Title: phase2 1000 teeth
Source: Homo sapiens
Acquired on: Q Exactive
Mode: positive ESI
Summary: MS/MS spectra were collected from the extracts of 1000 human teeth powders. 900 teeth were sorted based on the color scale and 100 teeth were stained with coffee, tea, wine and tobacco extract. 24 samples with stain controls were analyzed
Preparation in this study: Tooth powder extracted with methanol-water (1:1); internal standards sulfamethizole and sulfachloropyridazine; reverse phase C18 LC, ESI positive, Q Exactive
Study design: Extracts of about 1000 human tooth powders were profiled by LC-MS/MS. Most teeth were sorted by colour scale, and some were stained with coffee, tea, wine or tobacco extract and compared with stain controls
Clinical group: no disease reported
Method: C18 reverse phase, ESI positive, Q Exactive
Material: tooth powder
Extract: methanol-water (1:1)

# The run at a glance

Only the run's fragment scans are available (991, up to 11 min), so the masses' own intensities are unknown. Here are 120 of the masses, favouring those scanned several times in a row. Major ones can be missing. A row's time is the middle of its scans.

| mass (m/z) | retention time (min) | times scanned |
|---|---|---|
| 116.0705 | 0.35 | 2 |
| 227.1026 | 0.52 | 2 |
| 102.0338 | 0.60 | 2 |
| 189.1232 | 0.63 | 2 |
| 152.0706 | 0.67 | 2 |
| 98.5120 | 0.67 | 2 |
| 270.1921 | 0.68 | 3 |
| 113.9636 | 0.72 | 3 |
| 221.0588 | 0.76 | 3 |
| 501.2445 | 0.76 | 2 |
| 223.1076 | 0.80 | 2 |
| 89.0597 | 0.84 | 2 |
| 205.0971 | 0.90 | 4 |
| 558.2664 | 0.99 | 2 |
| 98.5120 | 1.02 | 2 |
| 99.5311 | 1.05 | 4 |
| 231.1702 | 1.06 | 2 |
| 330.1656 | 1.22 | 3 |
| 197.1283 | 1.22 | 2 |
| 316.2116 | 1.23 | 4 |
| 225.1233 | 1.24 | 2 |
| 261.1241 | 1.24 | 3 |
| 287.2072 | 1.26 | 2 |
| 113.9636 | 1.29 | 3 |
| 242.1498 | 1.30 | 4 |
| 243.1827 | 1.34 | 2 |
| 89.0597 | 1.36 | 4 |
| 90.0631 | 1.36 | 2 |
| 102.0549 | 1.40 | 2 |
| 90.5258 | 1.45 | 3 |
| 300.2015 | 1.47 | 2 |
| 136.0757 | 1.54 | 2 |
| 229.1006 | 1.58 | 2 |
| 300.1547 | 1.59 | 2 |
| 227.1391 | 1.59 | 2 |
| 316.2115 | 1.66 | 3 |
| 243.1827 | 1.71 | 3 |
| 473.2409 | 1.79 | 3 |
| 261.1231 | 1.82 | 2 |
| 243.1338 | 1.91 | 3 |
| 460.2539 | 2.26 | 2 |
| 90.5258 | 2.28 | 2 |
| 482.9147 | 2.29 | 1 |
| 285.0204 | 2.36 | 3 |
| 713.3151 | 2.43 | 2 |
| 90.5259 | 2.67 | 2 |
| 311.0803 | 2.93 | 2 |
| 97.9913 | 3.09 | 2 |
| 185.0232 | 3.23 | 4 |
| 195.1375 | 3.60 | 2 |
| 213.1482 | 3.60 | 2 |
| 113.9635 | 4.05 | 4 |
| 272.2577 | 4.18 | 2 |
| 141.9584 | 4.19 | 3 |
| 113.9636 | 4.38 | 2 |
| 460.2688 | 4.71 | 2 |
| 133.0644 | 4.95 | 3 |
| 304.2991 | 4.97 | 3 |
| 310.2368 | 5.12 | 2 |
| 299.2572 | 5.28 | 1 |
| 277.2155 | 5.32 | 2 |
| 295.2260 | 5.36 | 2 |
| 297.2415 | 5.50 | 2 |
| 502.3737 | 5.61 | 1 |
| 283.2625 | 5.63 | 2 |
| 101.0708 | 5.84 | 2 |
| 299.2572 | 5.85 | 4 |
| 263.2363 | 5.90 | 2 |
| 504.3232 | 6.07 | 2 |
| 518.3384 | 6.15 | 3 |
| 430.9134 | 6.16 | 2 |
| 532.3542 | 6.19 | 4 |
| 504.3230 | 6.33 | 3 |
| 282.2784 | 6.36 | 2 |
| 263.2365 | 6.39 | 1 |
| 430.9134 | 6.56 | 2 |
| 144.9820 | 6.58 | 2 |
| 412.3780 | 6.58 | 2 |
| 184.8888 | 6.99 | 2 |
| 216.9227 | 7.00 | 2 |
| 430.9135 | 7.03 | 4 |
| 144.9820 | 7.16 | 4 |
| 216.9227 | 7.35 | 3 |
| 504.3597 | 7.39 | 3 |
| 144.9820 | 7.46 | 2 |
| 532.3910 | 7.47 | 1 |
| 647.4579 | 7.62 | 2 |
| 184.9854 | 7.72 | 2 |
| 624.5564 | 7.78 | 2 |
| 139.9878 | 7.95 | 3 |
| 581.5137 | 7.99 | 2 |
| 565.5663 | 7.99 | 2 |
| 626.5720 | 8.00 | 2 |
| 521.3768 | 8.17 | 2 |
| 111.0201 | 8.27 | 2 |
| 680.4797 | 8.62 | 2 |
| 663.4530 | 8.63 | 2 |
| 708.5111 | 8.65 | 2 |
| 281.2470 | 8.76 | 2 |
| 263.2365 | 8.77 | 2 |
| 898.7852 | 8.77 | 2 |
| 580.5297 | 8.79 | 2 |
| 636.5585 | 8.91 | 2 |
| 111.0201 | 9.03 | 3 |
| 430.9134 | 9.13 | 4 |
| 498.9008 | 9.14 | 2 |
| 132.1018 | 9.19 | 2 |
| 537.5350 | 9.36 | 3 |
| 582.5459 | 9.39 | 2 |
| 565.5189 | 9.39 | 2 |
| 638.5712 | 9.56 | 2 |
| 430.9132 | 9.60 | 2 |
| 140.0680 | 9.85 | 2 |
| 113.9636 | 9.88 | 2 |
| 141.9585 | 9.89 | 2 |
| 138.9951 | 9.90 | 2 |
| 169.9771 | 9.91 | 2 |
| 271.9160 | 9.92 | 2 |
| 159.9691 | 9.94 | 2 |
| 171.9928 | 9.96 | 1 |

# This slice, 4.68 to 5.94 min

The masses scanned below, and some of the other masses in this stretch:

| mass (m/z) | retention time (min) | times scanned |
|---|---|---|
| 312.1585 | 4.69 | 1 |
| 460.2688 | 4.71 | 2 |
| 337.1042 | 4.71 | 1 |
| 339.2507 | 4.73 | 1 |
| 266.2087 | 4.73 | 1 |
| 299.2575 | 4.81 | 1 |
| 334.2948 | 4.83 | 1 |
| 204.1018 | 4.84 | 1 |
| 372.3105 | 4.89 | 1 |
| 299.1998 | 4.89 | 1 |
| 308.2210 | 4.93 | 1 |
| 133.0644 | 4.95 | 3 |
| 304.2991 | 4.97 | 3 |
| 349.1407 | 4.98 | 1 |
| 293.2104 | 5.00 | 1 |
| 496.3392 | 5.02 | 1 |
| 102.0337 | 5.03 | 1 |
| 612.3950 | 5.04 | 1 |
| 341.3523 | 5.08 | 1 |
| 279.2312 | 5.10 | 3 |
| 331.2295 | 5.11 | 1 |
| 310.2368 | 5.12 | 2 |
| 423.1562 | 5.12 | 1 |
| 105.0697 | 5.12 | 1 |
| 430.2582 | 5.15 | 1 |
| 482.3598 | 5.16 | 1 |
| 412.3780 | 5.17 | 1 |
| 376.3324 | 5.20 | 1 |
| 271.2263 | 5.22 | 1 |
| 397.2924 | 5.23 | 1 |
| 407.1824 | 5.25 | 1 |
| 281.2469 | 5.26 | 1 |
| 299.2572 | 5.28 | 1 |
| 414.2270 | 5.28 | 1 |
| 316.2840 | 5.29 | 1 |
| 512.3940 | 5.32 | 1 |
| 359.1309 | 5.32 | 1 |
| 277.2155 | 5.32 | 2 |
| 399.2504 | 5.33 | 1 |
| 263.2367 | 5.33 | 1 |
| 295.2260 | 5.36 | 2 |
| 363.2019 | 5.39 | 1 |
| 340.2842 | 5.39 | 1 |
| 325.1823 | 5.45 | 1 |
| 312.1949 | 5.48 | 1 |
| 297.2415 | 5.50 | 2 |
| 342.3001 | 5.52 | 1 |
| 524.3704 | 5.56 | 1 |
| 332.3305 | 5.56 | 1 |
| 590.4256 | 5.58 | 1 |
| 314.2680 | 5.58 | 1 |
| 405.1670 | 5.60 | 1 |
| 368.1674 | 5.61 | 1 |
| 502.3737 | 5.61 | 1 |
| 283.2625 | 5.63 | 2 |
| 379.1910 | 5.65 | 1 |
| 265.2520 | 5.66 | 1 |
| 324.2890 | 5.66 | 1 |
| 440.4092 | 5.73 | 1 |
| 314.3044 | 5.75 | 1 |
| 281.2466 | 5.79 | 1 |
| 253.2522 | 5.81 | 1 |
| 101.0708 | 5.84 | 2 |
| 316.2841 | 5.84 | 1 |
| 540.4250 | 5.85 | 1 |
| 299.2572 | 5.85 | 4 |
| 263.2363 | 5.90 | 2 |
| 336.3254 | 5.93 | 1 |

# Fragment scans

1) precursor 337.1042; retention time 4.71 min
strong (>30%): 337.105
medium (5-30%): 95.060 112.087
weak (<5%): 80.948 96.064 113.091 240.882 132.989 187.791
The ion is C18H18NaO5+. This scan alone may not settle the call.

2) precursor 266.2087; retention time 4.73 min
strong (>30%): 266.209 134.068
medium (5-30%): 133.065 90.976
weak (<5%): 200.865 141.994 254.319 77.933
The ion is C14H29NNaO2+. This ion alone may not settle the call.

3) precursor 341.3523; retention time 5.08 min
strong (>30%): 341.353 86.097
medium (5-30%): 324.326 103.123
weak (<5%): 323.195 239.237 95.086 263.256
C21H45N2O+; most likely C21H44N2O as [M+H]+. No structure assigned. Estimated probability 0.98. Class: Fatty Acyls.
Structure candidates for C21H44N2O [M+H]+, most likely first:
  N-(5-aminopentyl)hexadecanamide, CCCCCCCCCCCCCCCC(=O)NCCCCCN (in silico), p=0.11
  something else, p=0.89
Fragment ions:
  86.097 = C5H12N+
  103.123 = C5H15N2+
  324.326 = C21H42NO+ loss of NH3
  341.353 = C21H45N2O+ (precursor)

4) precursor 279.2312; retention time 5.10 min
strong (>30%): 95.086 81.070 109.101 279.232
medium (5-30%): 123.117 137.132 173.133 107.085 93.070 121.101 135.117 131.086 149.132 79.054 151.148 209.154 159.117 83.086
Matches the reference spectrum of FA 18:3: C18H30O2, ion [M+H]+. The chain is known only by its carbons and double bonds. Class: fatty acid.
Fragment ions:
  79.054 = C6H7+
  81.070 = C6H9+ loss of C12H22O2
  83.086 = C6H11+ loss of C12H20O2
  93.070 = C7H9+ loss of C11H22O2
  95.086 = C7H11+ loss of C11H20O2
  107.085 = C8H11+ loss of C10H20O2
  109.101 = C8H13+ loss of C10H18O2
  121.101 = C9H13+ loss of C9H18O2
  123.117 = C9H15+ loss of C9H16O2
  131.086 = C10H11+
  135.117 = C10H15+ loss of C8H16O2
  137.132 = C10H17+ loss of C8H14O2
  149.132 = C11H17+ loss of C7H14O2
  151.148 = C11H19+ loss of C7H12O2
  209.154 = C13H21O2+ loss of C5H10
  279.232 = C18H31O2+ (precursor)

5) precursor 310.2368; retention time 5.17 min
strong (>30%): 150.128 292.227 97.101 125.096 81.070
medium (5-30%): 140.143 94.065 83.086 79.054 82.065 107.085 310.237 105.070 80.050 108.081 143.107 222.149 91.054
The ion is C18H32NO3+. Estimated probability 1.00.
Fragment ions:
  79.054 = C6H7+
  80.050 = C5H6N+
  81.070 = C6H9+
  82.065 = C5H8N+
  83.086 = C6H11+
  91.054 = C7H7+
  94.065 = C6H8N+
  97.101 = C7H13+
  105.070 = C8H9+
  107.085 = C8H11+
  108.081 = C7H10N+
  125.096 = C8H13O+ loss of C10H19NO2
  140.143 = C9H18N+ loss of C9H14O3
  143.107 = C8H15O2+ loss of C10H17NO
  150.128 = C10H16N+ loss of C8H16O3
  222.149 = C13H20NO2+ loss of C5H12O
  292.227 = C18H30NO2+ loss of H2O
  310.237 = C18H32NO3+ (precursor)

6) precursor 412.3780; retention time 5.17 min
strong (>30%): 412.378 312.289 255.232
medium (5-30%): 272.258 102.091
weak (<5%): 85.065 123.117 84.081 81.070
C25H50NO3+; most likely C25H49NO3 as [M+H]+. No structure assigned. Estimated probability 0.90. Class: Fatty Acyls.
Structure candidates for C25H49NO3 [M+H]+, most likely first:
  CCCCCCCCCCCCCC(=O)OCCN1C(C)(C)CC(O)CC1(C)C (in silico), p=0.18
  something else, p=0.82
Fragment ions:
  84.081 = C5H10N+
  85.065 = C5H9O+
  102.091 = C5H12NO+
  123.117 = C9H15+
  255.232 = C16H31O2+ loss of C9H19NO
  272.258 = C16H34NO2+ loss of C9H16O
  312.289 = C19H38NO2+ loss of C6H12O
  412.378 = C25H50NO3+ (precursor)

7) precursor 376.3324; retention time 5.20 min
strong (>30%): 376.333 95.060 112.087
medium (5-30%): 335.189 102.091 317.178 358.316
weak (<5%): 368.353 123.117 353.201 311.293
C23H42N3O+; most likely C23H41N3O as [M+H]+. No structure assigned. Estimated probability 0.95. Class: Fatty Acyls.
Fragment ions:
  95.060 = C5H7N2+
  102.091 = C5H12NO+
  112.087 = C5H10N3+
  123.117 = C9H15+
  376.333 = C23H42N3O+ (precursor)

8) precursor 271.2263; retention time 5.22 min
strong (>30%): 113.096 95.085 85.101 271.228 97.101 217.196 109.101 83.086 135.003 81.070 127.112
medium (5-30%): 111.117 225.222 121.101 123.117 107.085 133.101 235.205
C16H31O3+; most likely C16H30O3 as [M+H]+. No structure assigned. Estimated probability 0.89.
Fragment ions:
  81.070 = C6H9+ loss of C10H22O3
  83.086 = C6H11+ loss of C10H20O3
  85.101 = C6H13+ loss of C10H18O3
  95.085 = C7H11+ loss of C9H20O3
  97.101 = C7H13+ loss of C9H18O3
  107.085 = C8H11+
  109.101 = C8H13+ loss of C8H18O3
  111.117 = C8H15+ loss of C8H16O3
  113.096 = C7H13O+ loss of C9H18O2
  121.101 = C9H13+
  123.117 = C9H15+ loss of C7H16O3
  127.112 = C8H15O+ loss of C8H16O2
  133.101 = C10H13+
  217.196 = C16H25+ loss of 3 H2O
  225.222 = C15H29O+ loss of CH2O2
  235.205 = C16H27O+ loss of 2 H2O
  271.228 = C16H31O3+ (precursor)

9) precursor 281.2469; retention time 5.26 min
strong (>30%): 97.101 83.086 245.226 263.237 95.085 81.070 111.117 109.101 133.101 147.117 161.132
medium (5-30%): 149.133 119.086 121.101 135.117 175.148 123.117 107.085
C18H33O2+; most likely C18H32O2 as [M+H]+. No structure assigned. Estimated probability 0.83. Class: Fatty Acyls.
Fragment ions:
  81.070 = C6H9+
  83.086 = C6H11+ loss of C12H22O2
  95.085 = C7H11+ loss of C11H22O2
  97.101 = C7H13+ loss of C11H20O2
  107.085 = C8H11+ loss of C10H22O2
  109.101 = C8H13+ loss of C10H20O2
  111.117 = C8H15+ loss of C10H18O2
  119.086 = C9H11+
  121.101 = C9H13+ loss of C9H20O2
  123.117 = C9H15+ loss of C9H18O2
  133.101 = C10H13+
  135.117 = C10H15+ loss of C8H18O2
  147.117 = C11H15+
  149.133 = C11H17+ loss of C7H16O2
  245.226 = C18H29+ loss of 2 H2O
  263.237 = C18H31O+ loss of H2O

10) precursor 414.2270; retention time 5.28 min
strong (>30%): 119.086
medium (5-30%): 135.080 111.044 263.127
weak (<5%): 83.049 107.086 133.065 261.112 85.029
The ion is C24H32NO5+. Estimated probability 0.96.
Fragment ions:
  83.049 = C5H7O+
  107.086 = C8H11+
  111.044 = C6H7O2+
  119.086 = C9H11+
  135.080 = C9H11O+
  263.127 = C15H19O4+ loss of C9H13NO

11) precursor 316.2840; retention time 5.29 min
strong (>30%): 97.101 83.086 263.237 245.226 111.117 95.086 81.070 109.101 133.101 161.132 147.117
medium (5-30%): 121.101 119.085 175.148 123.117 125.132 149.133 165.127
The ion is C18H38NO3+. Estimated probability 1.00.
Structure candidates for C18H34O3 [M+NH4]+, most likely first:
  FA 18:1+1O, CCCCCCCCC1OC1CCCCCCCC(=O)O, p=0.50
  something else, p=0.50
Fragment ions:
  81.070 = C6H9+
  83.086 = C6H11+
  95.086 = C7H11+
  97.101 = C7H13+
  109.101 = C8H13+
  111.117 = C8H15+
  119.085 = C9H11+
  121.101 = C9H13+
  123.117 = C9H15+
  125.132 = C9H17+ loss of C9H21NO3
  133.101 = C10H13+
  147.117 = C11H15+
  149.133 = C11H17+
  161.132 = C12H17+
  165.127 = C11H17O+
  245.226 = C18H29+
  263.237 = C18H31O+ loss of 2 H2O + NH3

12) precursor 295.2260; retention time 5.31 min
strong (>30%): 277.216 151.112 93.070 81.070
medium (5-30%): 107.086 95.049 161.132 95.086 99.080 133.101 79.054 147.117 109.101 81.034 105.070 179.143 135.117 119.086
A weak lead: FA 18:3;O, C18H30O3, [M+H]+. Estimated probability 0.55.
Fragment ions:
  79.054 = C6H7+
  81.034 = C5H5O+
  81.070 = C6H9+
  93.070 = C7H9+
  95.049 = C6H7O+
  95.086 = C7H11+
  99.080 = C6H11O+ loss of C12H20O2
  105.070 = C8H9+ loss of C10H22O3
  107.086 = C8H11+ loss of C10H20O3
  109.101 = C8H13+ loss of C10H18O3
  119.086 = C9H11+ loss of C9H20O3
  133.101 = C10H13+ loss of C8H18O3
  135.117 = C10H15+ loss of C8H16O3
  147.117 = C11H15+ loss of C7H16O3
  151.112 = C10H15O+ loss of C8H16O2
  161.132 = C12H17+ loss of C6H14O3
  179.143 = C12H19O+ loss of C6H12O2
  277.216 = C18H29O2+ loss of H2O

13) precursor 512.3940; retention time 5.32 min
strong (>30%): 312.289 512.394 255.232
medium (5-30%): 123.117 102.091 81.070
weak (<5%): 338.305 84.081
Tentative composition C29H54NO6+. Estimated probability 0.77.
Fragment ions:
  81.070 = C6H9+
  84.081 = C5H10N+
  102.091 = C5H12NO+
  123.117 = C9H15+
  255.232 = C16H31O2+
  312.289 = C19H38NO2+
  338.305 = C21H40NO2+ loss of C8H14O4
  512.394 = C29H54NO6+ (precursor)

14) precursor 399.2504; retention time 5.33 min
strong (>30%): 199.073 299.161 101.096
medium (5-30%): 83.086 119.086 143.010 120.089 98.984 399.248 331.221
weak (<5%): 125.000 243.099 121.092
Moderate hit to Tri(butoxyethyl)phosphate, CCCCOCCOP(=O)(OCCOCCCC)OCCOCCCC; C18H39O7P as [M+H]+. The formula is firmer than the structure. Class: Organic acids and derivatives > Organic phosphoric acids and derivatives.
Fragment ions:
  83.086 = C6H11+
  98.984 = H4O4P+
  101.096 = C6H13O+
  125.000 = C2H6O4P+
  143.010 = C2H8O5P+
  199.073 = C6H16O5P+
  243.099 = C8H20O6P+ loss of C10H20O
  299.161 = C12H28O6P+ loss of C6H12O
  399.248 = C18H40O7P+ (precursor)

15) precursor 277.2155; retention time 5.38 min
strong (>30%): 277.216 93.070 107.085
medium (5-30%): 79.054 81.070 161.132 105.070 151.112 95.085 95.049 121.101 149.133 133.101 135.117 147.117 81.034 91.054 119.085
Appears at about the same time as scan 12, and together they fit one molecule, C18H30O3, as [M+H]+ there and [M+H-H2O]+ here. That would make the ion C18H29O2+.
Fragment ions:
  79.054 = C6H7+ loss of C12H22O2
  81.034 = C5H5O+ loss of C13H24O
  81.070 = C6H9+ loss of C12H20O2
  91.054 = C7H7+ loss of C11H22O2
  93.070 = C7H9+ loss of C11H20O2
  95.049 = C6H7O+ loss of C12H22O
  95.085 = C7H11+ loss of C11H18O2
  105.070 = C8H9+ loss of C10H20O2
  107.085 = C8H11+ loss of C10H18O2
  119.085 = C9H11+ loss of C9H18O2
  121.101 = C9H13+ loss of C9H16O2
  133.101 = C10H13+ loss of C8H16O2
  135.117 = C10H15+ loss of C8H14O2
  147.117 = C11H15+ loss of C7H14O2
  149.133 = C11H17+ loss of C7H12O2
  151.112 = C10H15O+ loss of C8H14O
  161.132 = C12H17+ loss of C6H12O2
  277.216 = C18H29O2+ (precursor)

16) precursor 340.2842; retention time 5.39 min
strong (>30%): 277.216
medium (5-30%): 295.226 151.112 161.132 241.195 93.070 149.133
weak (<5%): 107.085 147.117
C20H38NO3+; most likely C20H34O3 as [M+NH4]+. No structure assigned. Estimated probability 0.93.
Fragment ions:
  93.070 = C7H9+
  149.133 = C11H17+ loss of C9H21NO3
  151.112 = C10H15O+ loss of C10H23NO2
  161.132 = C12H17+
  241.195 = C18H25+
  277.216 = C18H29O2+
  295.226 = C18H31O3+ loss of C2H7N

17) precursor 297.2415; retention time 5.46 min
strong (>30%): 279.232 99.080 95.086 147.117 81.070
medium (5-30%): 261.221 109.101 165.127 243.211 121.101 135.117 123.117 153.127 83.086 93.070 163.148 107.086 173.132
The ion is C18H33O3+. Estimated probability 1.00.
Fragment ions:
  81.070 = C6H9+
  83.086 = C6H11+
  93.070 = C7H9+
  95.086 = C7H11+
  99.080 = C6H11O+ loss of C12H22O2
  107.086 = C8H11+ loss of C10H22O3
  109.101 = C8H13+ loss of C10H20O3
  121.101 = C9H13+ loss of C9H20O3
  123.117 = C9H15+ loss of C9H18O3
  135.117 = C10H15+ loss of C8H18O3
  147.117 = C11H15+
  153.127 = C10H17O+ loss of C8H16O2
  163.148 = C12H19+ loss of C6H14O3
  165.127 = C11H17O+ loss of C7H16O2
  243.211 = C18H27+ loss of 3 H2O
  261.221 = C18H29O+ loss of 2 H2O
  279.232 = C18H31O2+ loss of H2O

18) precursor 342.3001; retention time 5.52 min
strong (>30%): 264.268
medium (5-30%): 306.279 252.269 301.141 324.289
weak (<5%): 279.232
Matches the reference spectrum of Cer 18:1;O2/2:0: C20H39NO3, ion [M+H]+. Double-bond positions are not determined. Belongs to ceramide.
Fragment ions:
  252.269 = C17H34N+ loss of C3H6O3
  264.268 = C18H34N+ loss of C2H6O3
  306.279 = C20H36NO+ loss of 2 H2O
  324.289 = C20H38NO2+ loss of H2O

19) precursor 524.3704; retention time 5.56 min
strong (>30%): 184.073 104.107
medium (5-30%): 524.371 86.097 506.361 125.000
Lipid: LPC 18:0 (C26H54NO7P, [M+H]+). Branching and the place of the chain on the backbone are not determined.
Fragment ions:
  86.097 = C5H12N+
  104.107 = C5H14NO+
  125.000 = C2H6O4P+
  184.073 = C5H15NO4P+
  506.361 = C26H53NO6P+ loss of H2O
  524.371 = C26H55NO7P+ (precursor)

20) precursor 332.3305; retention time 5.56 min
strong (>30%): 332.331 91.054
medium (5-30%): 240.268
Benzyl-dimethyl-tetradecylammonium, CCCCCCCCCCCCCC[N+](C)(C)Cc1ccccc1 or a close isomer (C23H42N, [M]+). Estimated probability 0.99. Class: Benzene and substituted derivatives.
Fragment ions:
  91.054 = C7H7+
  240.268 = C16H34N+ loss of C7H8
  332.331 = C23H42N+ (precursor)

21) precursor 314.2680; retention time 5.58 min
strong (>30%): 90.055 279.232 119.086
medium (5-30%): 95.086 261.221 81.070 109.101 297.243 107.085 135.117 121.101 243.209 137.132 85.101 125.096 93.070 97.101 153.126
The ion is C18H36NO3+. Estimated probability 1.00.
Fragment ions:
  81.070 = C6H9+
  85.101 = C6H13+
  93.070 = C7H9+
  95.086 = C7H11+
  97.101 = C7H13+
  107.085 = C8H11+
  109.101 = C8H13+
  119.086 = C9H11+
  121.101 = C9H13+
  125.096 = C8H13O+ loss of C10H23NO2
  135.117 = C10H15+
  137.132 = C10H17+ loss of C8H19NO3
  261.221 = C18H29O+ loss of 2 H2O + NH3
  279.232 = C18H31O2+ loss of H2O + NH3
  297.243 = C18H33O3+ loss of NH3

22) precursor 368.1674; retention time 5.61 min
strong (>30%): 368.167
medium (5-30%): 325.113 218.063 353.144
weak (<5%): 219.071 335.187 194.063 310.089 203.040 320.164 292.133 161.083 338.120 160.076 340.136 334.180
C22H26NO2S+; most likely C22H25NO2S as [M+H]+. No structure assigned. Estimated probability 0.81.
Fragment ions:
  194.063 = C10H12NOS+ loss of C12H14O
  218.063 = C12H12NOS+ loss of C10H14O
  219.071 = C12H13NOS+•
  292.133 = C19H18NO2+ loss of C3H8S
  310.089 = C18H16NO2S+ loss of C4H10
  320.164 = C21H22NO2+ loss of CH4S
  325.113 = C19H19NO2S+•
  335.187 = C22H25NO2+•
  353.144 = C21H23NO2S+•
  368.167 = C22H26NO2S+ (precursor)

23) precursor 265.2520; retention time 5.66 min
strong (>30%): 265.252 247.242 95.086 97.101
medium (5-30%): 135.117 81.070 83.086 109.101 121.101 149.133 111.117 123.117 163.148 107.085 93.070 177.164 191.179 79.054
The ion is C18H33O+. Estimated probability 1.00. Class: Fatty Acyls.
Fragment ions:
  79.054 = C6H7+ loss of C12H26O
  81.070 = C6H9+ loss of C12H24O
  83.086 = C6H11+ loss of C12H22O
  93.070 = C7H9+ loss of C11H24O
  95.086 = C7H11+ loss of C11H22O
  97.101 = C7H13+ loss of C11H20O
  107.085 = C8H11+ loss of C10H22O
  109.101 = C8H13+ loss of C10H20O
  111.117 = C8H15+ loss of C10H18O
  121.101 = C9H13+ loss of C9H20O
  123.117 = C9H15+ loss of C9H18O
  135.117 = C10H15+ loss of C8H18O
  149.133 = C11H17+ loss of C7H16O
  163.148 = C12H19+ loss of C6H14O
  177.164 = C13H21+ loss of C5H12O
  191.179 = C14H23+ loss of C4H10O
  247.242 = C18H31+ loss of H2O
  265.252 = C18H33O+ (precursor)

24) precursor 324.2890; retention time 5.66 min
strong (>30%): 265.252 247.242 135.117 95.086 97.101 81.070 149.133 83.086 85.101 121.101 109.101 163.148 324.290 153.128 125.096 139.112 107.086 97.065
The ion is C20H38NO2+. Estimated probability 0.98.
Fragment ions:
  81.070 = C6H9+
  83.086 = C6H11+
  85.101 = C6H13+
  95.086 = C7H11+
  97.065 = C6H9O+
  97.101 = C7H13+
  107.086 = C8H11+
  109.101 = C8H13+
  121.101 = C9H13+
  125.096 = C8H13O+ loss of C12H25NO
  135.117 = C10H15+ loss of C10H23NO2
  139.112 = C9H15O+ loss of C11H23NO
  149.133 = C11H17+ loss of C9H21NO2
  153.128 = C10H17O+ loss of C10H21NO
  163.148 = C12H19+ loss of C8H19NO2
  247.242 = C18H31+ loss of C2H7NO2
  265.252 = C18H33O+ loss of C2H5NO
  324.290 = C20H38NO2+ (precursor)

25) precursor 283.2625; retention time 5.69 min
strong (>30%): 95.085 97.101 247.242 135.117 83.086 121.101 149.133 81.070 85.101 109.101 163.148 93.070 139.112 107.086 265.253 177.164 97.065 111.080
The ion is C18H35O2+. Estimated probability 1.00.
Fragment ions:
  81.070 = C6H9+
  83.086 = C6H11+
  85.101 = C6H13+ loss of C12H22O2
  93.070 = C7H9+
  95.085 = C7H11+ loss of C11H24O2
  97.065 = C6H9O+ loss of C12H26O
  97.101 = C7H13+ loss of C11H22O2
  107.086 = C8H11+
  109.101 = C8H13+ loss of C10H22O2
  111.080 = C7H11O+ loss of C11H24O
  121.101 = C9H13+
  135.117 = C10H15+
  139.112 = C9H15O+ loss of C9H20O
  149.133 = C11H17+
  247.242 = C18H31+ loss of 2 H2O
  265.253 = C18H33O+ loss of H2O

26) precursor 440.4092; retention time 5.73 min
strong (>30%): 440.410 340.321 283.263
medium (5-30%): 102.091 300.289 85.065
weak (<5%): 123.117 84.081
C27H54NO3+; most likely C27H53NO3 as [M+H]+. No structure assigned. Estimated probability 0.98. Class: Fatty Acyls.
Structure candidates for C27H53NO3 [M+H]+, most likely first:
  CCCCCCCCCCCCCCCC(=O)OCCN1C(C)(C)CC(O)CC1(C)C (in silico), p=0.20
  something else, p=0.80
Fragment ions:
  84.081 = C5H10N+
  85.065 = C5H9O+
  102.091 = C5H12NO+
  123.117 = C9H15+
  283.263 = C18H35O2+ loss of C9H19NO
  300.289 = C18H38NO2+ loss of C9H16O
  340.321 = C21H42NO2+ loss of C6H12O
  440.410 = C27H54NO3+ (precursor)

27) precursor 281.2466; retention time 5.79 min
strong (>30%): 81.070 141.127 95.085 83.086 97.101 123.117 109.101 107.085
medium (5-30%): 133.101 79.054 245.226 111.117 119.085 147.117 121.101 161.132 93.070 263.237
The ion is C18H33O2+. Estimated probability 1.00.
Fragment ions:
  79.054 = C6H7+
  81.070 = C6H9+
  83.086 = C6H11+ loss of C12H22O2
  93.070 = C7H9+ loss of C11H24O2
  95.085 = C7H11+ loss of C11H22O2
  97.101 = C7H13+ loss of C11H20O2
  107.085 = C8H11+ loss of C10H22O2
  109.101 = C8H13+ loss of C10H20O2
  111.117 = C8H15+ loss of C10H18O2
  119.085 = C9H11+
  121.101 = C9H13+ loss of C9H20O2
  123.117 = C9H15+ loss of C9H18O2
  133.101 = C10H13+
  141.127 = C9H17O+ loss of C9H16O
  147.117 = C11H15+
  245.226 = C18H29+ loss of 2 H2O
  263.237 = C18H31O+ loss of H2O

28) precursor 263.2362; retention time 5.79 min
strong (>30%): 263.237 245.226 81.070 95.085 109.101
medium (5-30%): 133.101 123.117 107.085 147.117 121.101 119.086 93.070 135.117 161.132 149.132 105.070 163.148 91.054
The ion is C18H31O+. Estimated probability 1.00. Class: Fatty Acyls.
Fragment ions:
  81.070 = C6H9+ loss of C12H22O
  91.054 = C7H7+ loss of C11H24O
  93.070 = C7H9+ loss of C11H22O
  95.085 = C7H11+ loss of C11H20O
  105.070 = C8H9+ loss of C10H22O
  107.085 = C8H11+ loss of C10H20O
  109.101 = C8H13+ loss of C10H18O
  119.086 = C9H11+ loss of C9H20O
  121.101 = C9H13+ loss of C9H18O
  123.117 = C9H15+ loss of C9H16O
  133.101 = C10H13+ loss of C8H18O
  135.117 = C10H15+ loss of C8H16O
  147.117 = C11H15+ loss of C7H16O
  149.132 = C11H17+ loss of C7H14O
  161.132 = C12H17+ loss of C6H14O
  163.148 = C12H19+ loss of C6H12O
  245.226 = C18H29+ loss of H2O
  263.237 = C18H31O+ (precursor)

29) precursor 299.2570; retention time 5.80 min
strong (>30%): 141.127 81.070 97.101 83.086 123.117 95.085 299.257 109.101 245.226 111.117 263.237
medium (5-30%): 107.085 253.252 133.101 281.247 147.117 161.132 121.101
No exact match. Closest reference: FA 18:2 ([M+H]+ 281.2475), shifted by +18.0106 (+H2O). Ion formula C18H35O3+. Probably water added: a hydrated form, or a less dehydrated ion of the same compound; the site is not known. The scaffold is a hypothesis.
Fragment ions:
  81.070 = C6H9+
  83.086 = C6H11+
  95.085 = C7H11+
  97.101 = C7H13+
  107.085 = C8H11+
  109.101 = C8H13+ loss of C10H22O3
  111.117 = C8H15+ loss of C10H20O3
  121.101 = C9H13+
  123.117 = C9H15+ loss of C9H20O3
  133.101 = C10H13+
  141.127 = C9H17O+ loss of C9H18O2
  147.117 = C11H15+
  161.132 = C12H17+
  245.226 = C18H29+ loss of 3 H2O
  263.237 = C18H31O+ loss of 2 H2O
  281.247 = C18H33O2+ loss of H2O
  299.257 = C18H35O3+ (precursor)

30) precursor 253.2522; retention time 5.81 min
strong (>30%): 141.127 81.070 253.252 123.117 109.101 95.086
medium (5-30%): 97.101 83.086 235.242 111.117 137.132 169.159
The ion is C17H33O+. Estimated probability 1.00.
Fragment ions:
  81.070 = C6H9+ loss of C11H24O
  83.086 = C6H11+ loss of C11H22O
  95.086 = C7H11+ loss of C10H22O
  97.101 = C7H13+ loss of C10H20O
  109.101 = C8H13+ loss of C9H20O
  111.117 = C8H15+ loss of C9H18O
  123.117 = C9H15+ loss of C8H18O
  137.132 = C10H17+ loss of C7H16O
  141.127 = C9H17O+ loss of C8H16
  169.159 = C11H21O+ loss of C6H12
  235.242 = C17H31+ loss of H2O
  253.252 = C17H33O+ (precursor)

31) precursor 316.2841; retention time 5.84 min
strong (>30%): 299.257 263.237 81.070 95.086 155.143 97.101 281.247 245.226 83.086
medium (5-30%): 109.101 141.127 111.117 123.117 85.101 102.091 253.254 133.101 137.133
The ion is C18H38NO3+. Estimated probability 1.00. Class: Fatty Acyls.
Fragment ions:
  81.070 = C6H9+
  83.086 = C6H11+
  85.101 = C6H13+
  95.086 = C7H11+
  97.101 = C7H13+
  109.101 = C8H13+
  111.117 = C8H15+
  123.117 = C9H15+
  133.101 = C10H13+
  137.133 = C10H17+
  141.127 = C9H17O+ loss of C9H21NO2
  155.143 = C10H19O+ loss of C8H19NO2
  245.226 = C18H29+
  253.254 = C17H33O+ loss of CH5NO2
  263.237 = C18H31O+ loss of 2 H2O + NH3
  281.247 = C18H33O2+ loss of H2O + NH3
  299.257 = C18H35O3+ loss of NH3

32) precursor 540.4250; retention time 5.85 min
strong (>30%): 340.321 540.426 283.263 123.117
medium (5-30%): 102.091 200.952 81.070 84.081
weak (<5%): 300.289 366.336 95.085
The ion is C31H58NO6+. Estimated probability 0.99. Class: Fatty Acyls.
Fragment ions:
  81.070 = C6H9+
  84.081 = C5H10N+
  102.091 = C5H12NO+
  123.117 = C9H15+
  283.263 = C18H35O2+
  300.289 = C18H38NO2+
  340.321 = C21H42NO2+
  366.336 = C23H44NO2+ loss of C8H14O4
  540.426 = C31H58NO6+ (precursor)

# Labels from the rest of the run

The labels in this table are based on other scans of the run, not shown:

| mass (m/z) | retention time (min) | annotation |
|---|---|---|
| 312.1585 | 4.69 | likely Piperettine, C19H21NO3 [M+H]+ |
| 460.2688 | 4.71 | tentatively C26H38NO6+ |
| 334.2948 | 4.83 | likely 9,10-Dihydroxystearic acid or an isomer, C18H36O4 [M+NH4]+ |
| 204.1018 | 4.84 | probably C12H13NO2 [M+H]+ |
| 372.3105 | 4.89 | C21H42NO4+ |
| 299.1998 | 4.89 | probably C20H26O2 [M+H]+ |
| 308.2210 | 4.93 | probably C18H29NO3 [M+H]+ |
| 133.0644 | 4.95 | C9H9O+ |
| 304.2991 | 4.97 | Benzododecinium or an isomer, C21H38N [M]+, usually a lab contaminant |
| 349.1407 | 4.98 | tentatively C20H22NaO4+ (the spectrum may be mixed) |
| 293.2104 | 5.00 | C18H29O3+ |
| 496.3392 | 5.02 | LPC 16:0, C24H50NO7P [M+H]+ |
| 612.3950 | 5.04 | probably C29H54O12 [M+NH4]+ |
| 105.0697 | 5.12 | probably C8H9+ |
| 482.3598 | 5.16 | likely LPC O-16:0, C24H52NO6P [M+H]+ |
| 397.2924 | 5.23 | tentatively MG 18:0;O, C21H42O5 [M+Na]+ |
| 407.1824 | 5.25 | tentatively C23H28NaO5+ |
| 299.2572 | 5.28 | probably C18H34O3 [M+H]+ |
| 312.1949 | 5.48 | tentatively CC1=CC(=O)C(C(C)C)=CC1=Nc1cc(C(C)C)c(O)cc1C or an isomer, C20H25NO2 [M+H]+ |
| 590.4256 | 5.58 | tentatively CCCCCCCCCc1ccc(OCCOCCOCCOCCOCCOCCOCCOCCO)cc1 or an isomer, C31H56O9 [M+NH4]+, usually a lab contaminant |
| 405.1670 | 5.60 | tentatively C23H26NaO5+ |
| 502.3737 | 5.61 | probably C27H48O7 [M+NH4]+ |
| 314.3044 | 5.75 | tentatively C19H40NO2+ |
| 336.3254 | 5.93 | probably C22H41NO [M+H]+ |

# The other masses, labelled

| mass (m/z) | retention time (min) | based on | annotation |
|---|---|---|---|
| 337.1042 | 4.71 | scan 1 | probably C18H18NaO5+ |
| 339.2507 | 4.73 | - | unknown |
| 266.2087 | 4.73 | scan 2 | probably C14H29NNaO2+ |
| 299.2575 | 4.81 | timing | probably [M+H-H2O]+ of the molecule that gives 334.2948 (likely 9,10-Dihydroxystearic acid or an isomer) |
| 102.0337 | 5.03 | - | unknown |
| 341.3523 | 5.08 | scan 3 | probably C21H44N2O [M+H]+ |
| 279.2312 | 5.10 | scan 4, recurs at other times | putatively FA 18:3, C18H30O2 [M+H]+ (perhaps background, or a peak's tail) |
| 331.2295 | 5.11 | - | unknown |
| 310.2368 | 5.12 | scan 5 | C18H32NO3+ |
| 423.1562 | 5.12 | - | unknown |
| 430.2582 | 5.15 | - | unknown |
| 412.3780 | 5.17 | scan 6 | probably C25H49NO3 [M+H]+ |
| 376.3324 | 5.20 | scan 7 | probably C23H41N3O [M+H]+ |
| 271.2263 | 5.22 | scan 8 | probably C16H30O3 [M+H]+ |
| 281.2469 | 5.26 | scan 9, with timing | probably [M+H-H2O]+ of the molecule that gives 299.2572 (C18H34O3) |
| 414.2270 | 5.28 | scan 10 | C24H32NO5+ |
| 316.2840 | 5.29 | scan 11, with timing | probably [M+NH4]+ of the molecule that gives 299.2572 (C18H34O3) |
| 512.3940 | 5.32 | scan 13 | tentatively C29H54NO6+ |
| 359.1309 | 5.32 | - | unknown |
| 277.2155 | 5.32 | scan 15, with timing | probably [M+H-H2O]+ of the molecule that gives 295.2260 (tentatively FA 18:3;O) |
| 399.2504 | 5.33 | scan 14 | tentatively Tri(butoxyethyl)phosphate or an isomer, C18H39O7P [M+H]+, usually a lab contaminant |
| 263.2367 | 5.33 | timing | probably [M+H-2H2O]+ of the molecule that gives 299.2572 (C18H34O3) |
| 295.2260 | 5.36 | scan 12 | tentatively FA 18:3;O, C18H30O3 [M+H]+ |
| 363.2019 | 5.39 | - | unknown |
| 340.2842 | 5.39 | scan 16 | probably C20H34O3 [M+NH4]+ |
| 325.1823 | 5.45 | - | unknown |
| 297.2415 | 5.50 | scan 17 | C18H33O3+ |
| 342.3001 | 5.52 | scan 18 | putatively Cer 18:1;O2/2:0, C20H39NO3 [M+H]+ |
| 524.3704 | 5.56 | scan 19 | LPC 18:0, C26H54NO7P [M+H]+ |
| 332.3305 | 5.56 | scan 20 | Benzyl-dimethyl-tetradecylammonium or an isomer, C23H42N [M]+, usually a lab contaminant |
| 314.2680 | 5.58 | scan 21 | C18H36NO3+ |
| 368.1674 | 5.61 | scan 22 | probably C22H25NO2S [M+H]+ |
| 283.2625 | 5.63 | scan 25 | C18H35O2+ |
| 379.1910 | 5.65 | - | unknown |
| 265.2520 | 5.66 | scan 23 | C18H33O+ |
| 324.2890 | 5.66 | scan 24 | C20H38NO2+ |
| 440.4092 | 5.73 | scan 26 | probably C27H53NO3 [M+H]+ |
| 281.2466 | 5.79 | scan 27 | C18H33O2+ |
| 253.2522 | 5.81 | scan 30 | C17H33O+ |
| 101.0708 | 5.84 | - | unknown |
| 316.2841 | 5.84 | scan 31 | C18H38NO3+ |
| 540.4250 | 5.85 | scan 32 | C31H58NO6+ |
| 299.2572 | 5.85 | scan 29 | C18H35O3+ |
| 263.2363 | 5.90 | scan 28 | C18H31O+ |

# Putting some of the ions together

- At 4.83 min, 2 masses probably come from one molecule, likely 9,10-Dihydroxystearic acid or an isomer (C18H36O4): 334.2948 [M+NH4]+ and 299.2575 [M+H-H2O]+.
- At 5.28 min, 4 masses probably come from one molecule, C18H34O3: 299.2572 [M+H]+, 316.2840 [M+NH4]+, 281.2469 [M+H-H2O]+ and 263.2367 [M+H-2H2O]+.
- At 5.36 min, 2 masses probably come from one molecule, tentatively FA 18:3;O (C18H30O3): 295.2260 [M+H]+ and 277.2155 [M+H-H2O]+.